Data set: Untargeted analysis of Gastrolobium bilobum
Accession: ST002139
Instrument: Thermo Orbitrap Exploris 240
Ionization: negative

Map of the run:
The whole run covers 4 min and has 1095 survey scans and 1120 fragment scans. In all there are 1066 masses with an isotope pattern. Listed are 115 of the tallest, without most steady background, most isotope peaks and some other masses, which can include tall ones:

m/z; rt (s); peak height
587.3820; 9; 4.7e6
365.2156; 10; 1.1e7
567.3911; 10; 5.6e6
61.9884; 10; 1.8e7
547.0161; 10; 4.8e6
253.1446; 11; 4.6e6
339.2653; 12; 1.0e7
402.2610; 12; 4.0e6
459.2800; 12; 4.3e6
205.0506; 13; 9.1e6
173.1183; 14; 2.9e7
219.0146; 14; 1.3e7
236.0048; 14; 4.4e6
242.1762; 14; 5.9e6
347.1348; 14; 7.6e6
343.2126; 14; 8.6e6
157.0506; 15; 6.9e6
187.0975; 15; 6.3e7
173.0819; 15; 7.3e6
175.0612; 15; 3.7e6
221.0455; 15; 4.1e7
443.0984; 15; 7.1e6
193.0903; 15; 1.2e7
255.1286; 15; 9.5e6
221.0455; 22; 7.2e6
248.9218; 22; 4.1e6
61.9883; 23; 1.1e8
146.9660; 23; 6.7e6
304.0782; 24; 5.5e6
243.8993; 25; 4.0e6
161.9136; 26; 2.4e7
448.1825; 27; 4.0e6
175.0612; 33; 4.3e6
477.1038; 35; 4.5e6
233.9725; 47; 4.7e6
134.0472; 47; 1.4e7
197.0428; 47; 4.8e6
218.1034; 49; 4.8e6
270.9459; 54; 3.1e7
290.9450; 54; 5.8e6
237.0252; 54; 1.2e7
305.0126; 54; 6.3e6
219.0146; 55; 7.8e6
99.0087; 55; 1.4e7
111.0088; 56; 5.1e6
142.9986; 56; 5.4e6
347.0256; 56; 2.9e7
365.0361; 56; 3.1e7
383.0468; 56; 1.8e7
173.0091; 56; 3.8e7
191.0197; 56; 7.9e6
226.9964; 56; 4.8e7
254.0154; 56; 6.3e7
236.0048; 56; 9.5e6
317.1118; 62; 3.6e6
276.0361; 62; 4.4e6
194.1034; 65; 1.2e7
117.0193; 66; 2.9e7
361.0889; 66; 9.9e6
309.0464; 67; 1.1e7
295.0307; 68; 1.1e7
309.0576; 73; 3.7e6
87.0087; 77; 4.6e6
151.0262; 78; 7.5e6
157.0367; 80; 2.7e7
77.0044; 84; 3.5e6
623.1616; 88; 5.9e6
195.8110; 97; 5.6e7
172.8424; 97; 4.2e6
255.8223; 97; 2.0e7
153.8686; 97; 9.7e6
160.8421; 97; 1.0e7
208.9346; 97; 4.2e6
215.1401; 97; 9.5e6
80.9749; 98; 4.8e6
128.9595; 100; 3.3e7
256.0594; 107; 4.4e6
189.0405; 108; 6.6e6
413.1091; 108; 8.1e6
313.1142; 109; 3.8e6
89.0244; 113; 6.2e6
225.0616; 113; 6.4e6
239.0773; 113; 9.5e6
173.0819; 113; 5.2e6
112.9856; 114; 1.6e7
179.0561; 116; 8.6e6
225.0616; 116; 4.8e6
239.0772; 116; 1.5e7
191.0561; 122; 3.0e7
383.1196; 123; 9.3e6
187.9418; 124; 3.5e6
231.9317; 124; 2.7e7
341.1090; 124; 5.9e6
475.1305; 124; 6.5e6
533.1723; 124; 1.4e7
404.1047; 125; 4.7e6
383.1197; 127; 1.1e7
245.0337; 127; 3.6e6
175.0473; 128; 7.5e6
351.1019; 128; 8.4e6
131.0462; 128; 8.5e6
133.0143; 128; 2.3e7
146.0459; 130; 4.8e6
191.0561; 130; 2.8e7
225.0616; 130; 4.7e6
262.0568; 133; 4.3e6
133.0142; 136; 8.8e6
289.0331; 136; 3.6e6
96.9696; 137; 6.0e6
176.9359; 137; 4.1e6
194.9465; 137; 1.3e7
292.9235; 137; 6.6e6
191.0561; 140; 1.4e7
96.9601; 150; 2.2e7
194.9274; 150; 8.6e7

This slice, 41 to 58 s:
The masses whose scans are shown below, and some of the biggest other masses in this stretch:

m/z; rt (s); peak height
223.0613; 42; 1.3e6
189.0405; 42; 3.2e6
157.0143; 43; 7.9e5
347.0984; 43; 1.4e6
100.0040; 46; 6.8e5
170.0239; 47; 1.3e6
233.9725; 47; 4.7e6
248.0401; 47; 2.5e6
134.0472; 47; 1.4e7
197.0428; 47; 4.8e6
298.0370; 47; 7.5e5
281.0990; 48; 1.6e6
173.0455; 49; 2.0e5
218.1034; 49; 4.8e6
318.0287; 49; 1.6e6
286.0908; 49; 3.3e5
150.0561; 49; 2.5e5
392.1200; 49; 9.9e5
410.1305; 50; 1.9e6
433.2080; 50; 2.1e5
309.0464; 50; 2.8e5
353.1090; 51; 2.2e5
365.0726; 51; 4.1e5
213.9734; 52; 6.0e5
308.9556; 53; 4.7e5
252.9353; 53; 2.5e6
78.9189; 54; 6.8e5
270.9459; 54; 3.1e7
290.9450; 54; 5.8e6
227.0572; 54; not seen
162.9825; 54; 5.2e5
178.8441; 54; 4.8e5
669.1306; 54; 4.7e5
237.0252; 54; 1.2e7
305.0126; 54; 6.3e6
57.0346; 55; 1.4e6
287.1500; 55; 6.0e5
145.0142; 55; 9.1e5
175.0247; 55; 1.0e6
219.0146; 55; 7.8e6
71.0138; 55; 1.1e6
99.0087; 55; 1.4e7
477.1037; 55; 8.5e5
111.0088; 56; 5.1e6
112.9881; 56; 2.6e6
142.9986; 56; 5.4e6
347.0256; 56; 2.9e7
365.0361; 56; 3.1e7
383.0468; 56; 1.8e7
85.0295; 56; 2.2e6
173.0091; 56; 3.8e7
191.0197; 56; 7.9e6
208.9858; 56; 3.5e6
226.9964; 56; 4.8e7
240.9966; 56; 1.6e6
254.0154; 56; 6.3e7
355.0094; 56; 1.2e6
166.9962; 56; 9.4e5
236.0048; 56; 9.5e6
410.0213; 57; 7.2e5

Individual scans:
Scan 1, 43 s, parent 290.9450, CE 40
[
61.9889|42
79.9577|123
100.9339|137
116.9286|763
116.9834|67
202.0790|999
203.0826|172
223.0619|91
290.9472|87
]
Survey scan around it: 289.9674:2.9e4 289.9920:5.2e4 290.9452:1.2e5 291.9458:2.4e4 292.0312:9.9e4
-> Likely metal adduct ion. Estimated probability 0.56.

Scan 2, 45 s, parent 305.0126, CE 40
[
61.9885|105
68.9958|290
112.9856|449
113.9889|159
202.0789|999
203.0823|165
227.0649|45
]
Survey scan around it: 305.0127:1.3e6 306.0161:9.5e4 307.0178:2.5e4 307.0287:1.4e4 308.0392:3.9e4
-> The ion is C8H8F3O9-. This ion alone may not settle the call. Some main peaks are unassigned, so the spectrum may be mixed.

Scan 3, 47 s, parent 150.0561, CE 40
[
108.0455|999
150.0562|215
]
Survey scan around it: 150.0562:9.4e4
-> Ion C8H8NO2-, likely [M-H]- of C8H9NO2; structure open. This scan alone may not settle the call. Estimated probability 0.91.
Fragment ions:
- 108.0455 C6H6NO-
- 150.0562 precursor
Structure candidates for C8H9NO2 [M-H]-, most likely first:
- 2-Acetamidophenol, CC(=O)Nc1ccccc1O, p=0.11
- other, p=0.89

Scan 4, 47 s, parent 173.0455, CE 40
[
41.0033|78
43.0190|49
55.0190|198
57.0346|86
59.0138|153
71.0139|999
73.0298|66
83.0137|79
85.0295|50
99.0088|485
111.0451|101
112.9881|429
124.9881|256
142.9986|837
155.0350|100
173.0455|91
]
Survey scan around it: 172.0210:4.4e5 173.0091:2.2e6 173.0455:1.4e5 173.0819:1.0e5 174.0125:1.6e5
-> The ion is C7H9O5-. Estimated probability 1.00.
Fragment ions:
- 41.0033 C2HO-
- 43.0190 C2H3O-
- 55.0190 C3H3O-
- 57.0346 C3H5O-
- 59.0138 C2H3O2-
- 71.0139 C3H3O2-
- 73.0298 C3H5O2-
- 83.0137 C4H3O2-
- 85.0295 C4H5O2-
- 99.0088 C4H3O3-
- 111.0451 C6H7O2-
- 112.9881 C4HO4-
- 142.9986 C5H3O5-
- 155.0350 C7H7O4-
- 173.0455 precursor

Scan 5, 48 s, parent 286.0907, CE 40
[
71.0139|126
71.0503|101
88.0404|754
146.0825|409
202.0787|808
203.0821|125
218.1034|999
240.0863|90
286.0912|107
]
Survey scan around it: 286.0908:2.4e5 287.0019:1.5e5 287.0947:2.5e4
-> The ion is C10H17NNaO7-. Estimated probability 0.93. Likely class: Organooxygen compounds. This ion alone may not settle the call.
Fragment ions:
- 71.0139 C3H3O2-
- 71.0503 C4H7O-
- 88.0404 C3H6NO2-
- 146.0825 C6H12NO3-
- 218.1034 C9H16NO5-
- 240.0863 C9H15NNaO5-
- 286.0912 precursor

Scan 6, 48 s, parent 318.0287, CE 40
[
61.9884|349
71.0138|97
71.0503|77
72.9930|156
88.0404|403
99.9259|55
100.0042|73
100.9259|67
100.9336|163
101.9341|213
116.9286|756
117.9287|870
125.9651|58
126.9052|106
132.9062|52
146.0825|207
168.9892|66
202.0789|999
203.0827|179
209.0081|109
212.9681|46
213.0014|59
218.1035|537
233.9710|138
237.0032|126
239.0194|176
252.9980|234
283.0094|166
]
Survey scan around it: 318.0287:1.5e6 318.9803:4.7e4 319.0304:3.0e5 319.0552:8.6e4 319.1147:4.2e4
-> Small ions: 100.0042 C3H2NO3-, 88.0404 C3H6NO2-, 72.9930 C2HO3-, 71.0503 C4H7O-, 71.0138 C3H3O2-.

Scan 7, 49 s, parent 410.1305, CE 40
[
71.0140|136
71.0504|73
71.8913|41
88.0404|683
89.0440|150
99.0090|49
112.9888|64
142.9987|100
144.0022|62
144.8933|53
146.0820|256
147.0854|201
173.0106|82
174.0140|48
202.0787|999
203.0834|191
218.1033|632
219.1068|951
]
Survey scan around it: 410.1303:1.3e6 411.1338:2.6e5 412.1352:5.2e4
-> Small ions: 146.0820 C6H12NO3-, 142.9987 C5H3O5-, 88.0404 C3H6NO2-, 71.0504 C4H7O-, 71.0140 C3H3O2-.

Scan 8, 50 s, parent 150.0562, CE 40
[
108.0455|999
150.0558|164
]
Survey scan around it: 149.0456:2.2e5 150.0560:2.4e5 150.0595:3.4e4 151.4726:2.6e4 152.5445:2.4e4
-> Ion C8H8NO2-, likely [M-H]- of C8H9NO2; structure open. Estimated probability 0.98.
Fragment ions:
- 108.0455 C6H6NO-
- 150.0558 precursor
Structure candidates for C8H9NO2 [M-H]-, most likely first:
- 2-Acetamidophenol, CC(=O)Nc1ccccc1O, p=0.12
- other, p=0.88

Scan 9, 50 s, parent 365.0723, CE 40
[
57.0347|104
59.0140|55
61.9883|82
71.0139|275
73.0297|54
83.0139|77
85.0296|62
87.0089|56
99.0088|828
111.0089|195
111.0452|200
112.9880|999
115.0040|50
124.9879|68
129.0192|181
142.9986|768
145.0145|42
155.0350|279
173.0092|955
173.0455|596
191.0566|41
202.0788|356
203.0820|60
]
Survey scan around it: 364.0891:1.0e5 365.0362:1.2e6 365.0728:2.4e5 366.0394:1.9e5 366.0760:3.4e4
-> Ion C13H17O12-, likely [M-H]- of C13H18O12; structure open. Estimated probability 0.97.
Fragment ions:
- 57.0347 C3H5O-
- 59.0140 C2H3O2-
- 71.0139 C3H3O2-
- 73.0297 C3H5O2-
- 83.0139 C4H3O2-
- 85.0296 C4H5O2-
- 87.0089 C3H3O3-
- 99.0088 C4H3O3-
- 111.0089 C5H3O3-
- 111.0452 C6H7O2-
- 112.9880 C4HO4-
- 115.0040 C4H3O4-
- 129.0192 C5H5O4-
- 142.9986 C5H3O5-
- 145.0145 C5H5O5-
- 155.0350 C7H7O4-
- 173.0092 C6H5O6-
- 173.0455 C7H9O5-
- 191.0566 C7H11O6-

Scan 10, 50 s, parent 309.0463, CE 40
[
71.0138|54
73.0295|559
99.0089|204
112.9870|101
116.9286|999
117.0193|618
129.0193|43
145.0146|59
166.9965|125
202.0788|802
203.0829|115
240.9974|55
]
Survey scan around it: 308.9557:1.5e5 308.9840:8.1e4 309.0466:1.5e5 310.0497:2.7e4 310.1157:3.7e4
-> Best ion formula, uncertain: C10H13O11-. This scan alone may not settle the call. Some main peaks are unassigned, so the spectrum may be mixed. The spectrum may be mixed.

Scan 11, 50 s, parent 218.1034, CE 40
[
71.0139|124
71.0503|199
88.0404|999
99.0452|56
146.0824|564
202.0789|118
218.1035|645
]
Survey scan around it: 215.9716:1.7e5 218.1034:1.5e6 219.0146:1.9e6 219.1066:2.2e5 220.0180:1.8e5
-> [M-H]- of pantothenic acid (C9H17NO5); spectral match. CC(C)(CO)C(O)C(=O)NCCC(=O)O.
Fragment ions:
- 71.0139 C3H3O2-
- 71.0503 C4H7O-
- 88.0404 C3H6NO2-
- 99.0452 C5H7O2-
- 146.0824 C6H12NO3-
- 218.1035 precursor

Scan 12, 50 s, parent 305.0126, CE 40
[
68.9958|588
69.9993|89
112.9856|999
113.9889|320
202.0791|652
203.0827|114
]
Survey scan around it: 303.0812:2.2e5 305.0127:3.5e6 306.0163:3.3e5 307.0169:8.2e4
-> Ion C8H8F3O9-, likely [M+CF3COO]- of C6H8O7; structure open. This ion alone may not settle the call. Estimated probability 0.90.
Fragment ions:
- 68.9958 CF3-
- 112.9856 C2F3O2-

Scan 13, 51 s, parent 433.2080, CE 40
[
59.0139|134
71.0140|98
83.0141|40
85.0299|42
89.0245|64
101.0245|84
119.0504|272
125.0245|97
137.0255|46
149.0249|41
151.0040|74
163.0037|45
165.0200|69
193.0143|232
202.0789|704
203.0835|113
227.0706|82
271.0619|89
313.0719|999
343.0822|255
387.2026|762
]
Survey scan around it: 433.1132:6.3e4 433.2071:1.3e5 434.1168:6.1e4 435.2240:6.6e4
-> Best ion formula, uncertain: C20H33O10-. Estimated probability 0.70.
Fragment ions:
- 59.0139 C2H3O2-
- 71.0140 C3H3O2-
- 83.0141 C4H3O2-
- 85.0299 C4H5O2-
- 89.0245 C3H5O3-
- 101.0245 C4H5O3-
- 119.0504 C8H7O-
- 125.0245 C6H5O3-
- 149.0249 C8H5O3-
- 165.0200 C8H5O4-
- 193.0143 C9H5O5-
- 227.0706 C14H11O3-
- 387.2026 C19H31O8-

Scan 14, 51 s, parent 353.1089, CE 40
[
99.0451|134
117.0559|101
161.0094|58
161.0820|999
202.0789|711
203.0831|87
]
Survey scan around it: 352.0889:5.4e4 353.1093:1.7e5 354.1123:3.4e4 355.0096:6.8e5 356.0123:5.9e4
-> Small ions: 161.0820 C7H13O4-, 117.0559 C5H9O3-, 99.0451 C5H7O2-.

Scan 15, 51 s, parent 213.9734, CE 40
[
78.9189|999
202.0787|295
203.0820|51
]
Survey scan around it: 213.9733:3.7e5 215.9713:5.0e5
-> Ion C5H5BrN5-, likely [M-H]- of C5H6BrN5; structure open. Estimated probability 0.84.
Fragment ions:
- 78.9189 Br-

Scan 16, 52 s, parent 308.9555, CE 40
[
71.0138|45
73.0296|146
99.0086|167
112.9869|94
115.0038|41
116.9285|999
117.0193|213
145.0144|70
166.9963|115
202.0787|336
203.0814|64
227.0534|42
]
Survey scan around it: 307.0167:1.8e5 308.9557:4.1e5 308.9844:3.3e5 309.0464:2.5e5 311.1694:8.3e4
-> Small ions: 99.0086 C4H3O3-, 73.0296 C3H5O2-. The spectrum may be mixed.

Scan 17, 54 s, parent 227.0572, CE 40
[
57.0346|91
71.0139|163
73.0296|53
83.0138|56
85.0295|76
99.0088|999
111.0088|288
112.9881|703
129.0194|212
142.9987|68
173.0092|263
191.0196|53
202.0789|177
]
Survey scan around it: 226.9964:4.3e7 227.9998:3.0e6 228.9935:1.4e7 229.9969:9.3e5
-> Best ion formula, uncertain: C10H11O6-. Estimated probability 0.85.
Fragment ions:
- 57.0346 C3H5O-
- 71.0139 C3H3O2-
- 73.0296 C3H5O2-
- 83.0138 C4H3O2-
- 85.0295 C4H5O2-
- 99.0088 C4H3O3-
- 111.0088 C5H3O3-
- 112.9881 C4HO4-
- 129.0194 C5H5O4-
- 142.9987 C5H3O5-
- 173.0092 C6H5O6-

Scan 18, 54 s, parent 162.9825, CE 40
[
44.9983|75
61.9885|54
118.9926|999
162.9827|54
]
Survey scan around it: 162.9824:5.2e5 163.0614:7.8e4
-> PFPrA, O=C(O)C(F)(F)C(F)(F)F; C3HF5O2, [M-H]-. No standard was run. Estimated probability 0.93.
Fragment ions:
- 118.9926 C2F5-
- 162.9827 precursor
Structure candidates for C3HF5O2 [M-H]-, most likely first:
- PFPrA, O=C(O)C(F)(F)C(F)(F)F, p=0.93
- other, p=0.07

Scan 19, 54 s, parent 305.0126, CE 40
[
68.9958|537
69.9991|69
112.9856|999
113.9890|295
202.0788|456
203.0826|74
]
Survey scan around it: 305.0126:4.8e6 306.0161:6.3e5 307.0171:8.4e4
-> Ion C8H8F3O9-, likely [M+CF3COO]- of C6H8O7; structure open. This ion alone may not settle the call. Estimated probability 0.78.
Fragment ions:
- 68.9958 CF3-
- 112.9856 C2F3O2-

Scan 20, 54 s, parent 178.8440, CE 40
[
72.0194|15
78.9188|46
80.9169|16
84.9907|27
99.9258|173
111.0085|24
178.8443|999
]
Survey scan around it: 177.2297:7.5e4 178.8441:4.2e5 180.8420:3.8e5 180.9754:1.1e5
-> Likely inorganic or metal-containing ion. Estimated probability 0.80.

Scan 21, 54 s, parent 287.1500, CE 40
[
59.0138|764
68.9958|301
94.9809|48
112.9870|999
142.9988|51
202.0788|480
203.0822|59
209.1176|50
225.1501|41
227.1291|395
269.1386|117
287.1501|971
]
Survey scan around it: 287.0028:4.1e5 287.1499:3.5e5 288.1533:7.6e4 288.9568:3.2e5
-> Best ion formula, uncertain: C14H23O6-. The spectrum may be mixed.

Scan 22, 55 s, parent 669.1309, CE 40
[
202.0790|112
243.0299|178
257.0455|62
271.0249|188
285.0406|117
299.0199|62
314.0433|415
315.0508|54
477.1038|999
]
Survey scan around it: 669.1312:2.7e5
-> Best ion formula, uncertain: C28H29O19-. Estimated probability 0.64.
Fragment ions:
- 243.0299 C13H7O5-
- 257.0455 C14H9O5-
- 285.0406 C15H9O6-
- 314.0433 C16H10O7-•
- 315.0508 C16H11O7-
- 477.1038 C22H21O12-

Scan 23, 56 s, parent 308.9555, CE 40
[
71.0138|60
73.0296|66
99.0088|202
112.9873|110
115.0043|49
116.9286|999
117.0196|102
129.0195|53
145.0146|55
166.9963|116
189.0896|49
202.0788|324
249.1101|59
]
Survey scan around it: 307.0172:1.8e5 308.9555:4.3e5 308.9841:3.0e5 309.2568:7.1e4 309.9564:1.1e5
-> Small ions: 99.0088 C4H3O3-, 73.0296 C3H5O2-, 71.0138 C3H3O2-.

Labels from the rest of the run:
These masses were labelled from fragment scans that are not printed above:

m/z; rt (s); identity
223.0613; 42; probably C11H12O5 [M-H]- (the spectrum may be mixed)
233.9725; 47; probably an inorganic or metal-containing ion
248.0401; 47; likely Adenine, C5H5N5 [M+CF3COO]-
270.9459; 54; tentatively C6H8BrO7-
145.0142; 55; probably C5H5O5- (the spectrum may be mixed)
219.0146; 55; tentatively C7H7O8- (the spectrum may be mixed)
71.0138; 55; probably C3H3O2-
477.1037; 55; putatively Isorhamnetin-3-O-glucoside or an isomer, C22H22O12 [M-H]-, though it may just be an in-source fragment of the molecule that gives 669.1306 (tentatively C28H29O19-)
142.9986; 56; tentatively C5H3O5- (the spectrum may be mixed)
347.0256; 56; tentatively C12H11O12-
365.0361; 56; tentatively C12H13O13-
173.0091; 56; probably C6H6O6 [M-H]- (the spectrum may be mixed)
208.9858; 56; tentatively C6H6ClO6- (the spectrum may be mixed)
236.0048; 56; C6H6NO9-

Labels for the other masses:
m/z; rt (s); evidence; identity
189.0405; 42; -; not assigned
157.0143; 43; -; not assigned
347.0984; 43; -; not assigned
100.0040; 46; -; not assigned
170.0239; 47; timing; probably [M+Cl]- of the molecule that gives 248.0401 (likely Adenine)
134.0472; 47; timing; probably [M-H]- of the molecule that gives 248.0401 (likely Adenine)
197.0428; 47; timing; probably [M+NO3]- of the molecule that gives 248.0401 (likely Adenine)
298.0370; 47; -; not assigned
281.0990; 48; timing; probably [M+NO3]- of the molecule that gives 218.1034 (putatively pantothenic acid)
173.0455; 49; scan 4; C7H9O5-
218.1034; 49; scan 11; putatively pantothenic acid, C9H17NO5 [M-H]-
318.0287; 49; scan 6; not assigned
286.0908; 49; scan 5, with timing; probably [M-H+HCOONa]- of the molecule that gives 218.1034 (putatively pantothenic acid)
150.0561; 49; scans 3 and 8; probably C8H9NO2 [M-H]-
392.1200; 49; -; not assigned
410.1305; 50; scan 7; not assigned
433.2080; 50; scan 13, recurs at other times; tentatively C20H33O10- (perhaps background, or a peak's tail)
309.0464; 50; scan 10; tentatively C10H13O11- (the spectrum may be mixed)
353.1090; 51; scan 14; not assigned
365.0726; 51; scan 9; probably C13H18O12 [M-H]-
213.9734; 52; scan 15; probably C5H6BrN5 [M-H]-
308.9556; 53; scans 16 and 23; not assigned
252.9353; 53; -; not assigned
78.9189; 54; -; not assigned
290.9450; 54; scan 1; probably a metal adduct ion
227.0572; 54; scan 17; tentatively C10H11O6- (not in the survey scan, so doubtful)
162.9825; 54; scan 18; PFPrA, C3HF5O2 [M-H]-
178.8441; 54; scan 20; probably an inorganic or metal-containing ion
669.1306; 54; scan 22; tentatively C28H29O19-
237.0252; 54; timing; probably [M+HCOO]- of the molecule that gives 305.0126 (C6H8O7)
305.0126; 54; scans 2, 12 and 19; probably C6H8O7 [M+CF3COO]-
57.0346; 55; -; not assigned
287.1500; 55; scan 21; tentatively C14H23O6- (the spectrum may be mixed)
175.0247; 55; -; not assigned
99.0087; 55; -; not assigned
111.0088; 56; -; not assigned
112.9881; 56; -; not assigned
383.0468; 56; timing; probably [2M-H]- of the molecule that gives 305.0126 (C6H8O7)
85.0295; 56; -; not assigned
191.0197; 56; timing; probably [M-H]- of the molecule that gives 305.0126 (C6H8O7)
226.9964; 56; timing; probably [M+Cl]- of the molecule that gives 305.0126 (C6H8O7)
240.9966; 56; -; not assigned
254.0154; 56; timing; probably [M+NO3]- of the molecule that gives 305.0126 (C6H8O7)
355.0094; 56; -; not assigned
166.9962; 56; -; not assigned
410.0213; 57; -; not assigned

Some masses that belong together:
- At 47 s, 4 masses probably come from one molecule, likely Adenine (C5H5N5): 248.0401 [M+CF3COO]-, 134.0472 [M-H]-, 170.0239 [M+Cl]- and 197.0428 [M+NO3]-.
- At 49 s, 3 masses probably come from one molecule, putatively pantothenic acid (C9H17NO5): 218.1034 [M-H]-, 281.0990 [M+NO3]- and 286.0908 [M-H+HCOONa]-.
- At 54 s, 6 masses probably come from one molecule, C6H8O7: 305.0126 [M+CF3COO]-, 191.0197 [M-H]-, 237.0252 [M+HCOO]-, 226.9964 [M+Cl]-, 254.0154 [M+NO3]- and 383.0468 [2M-H]-.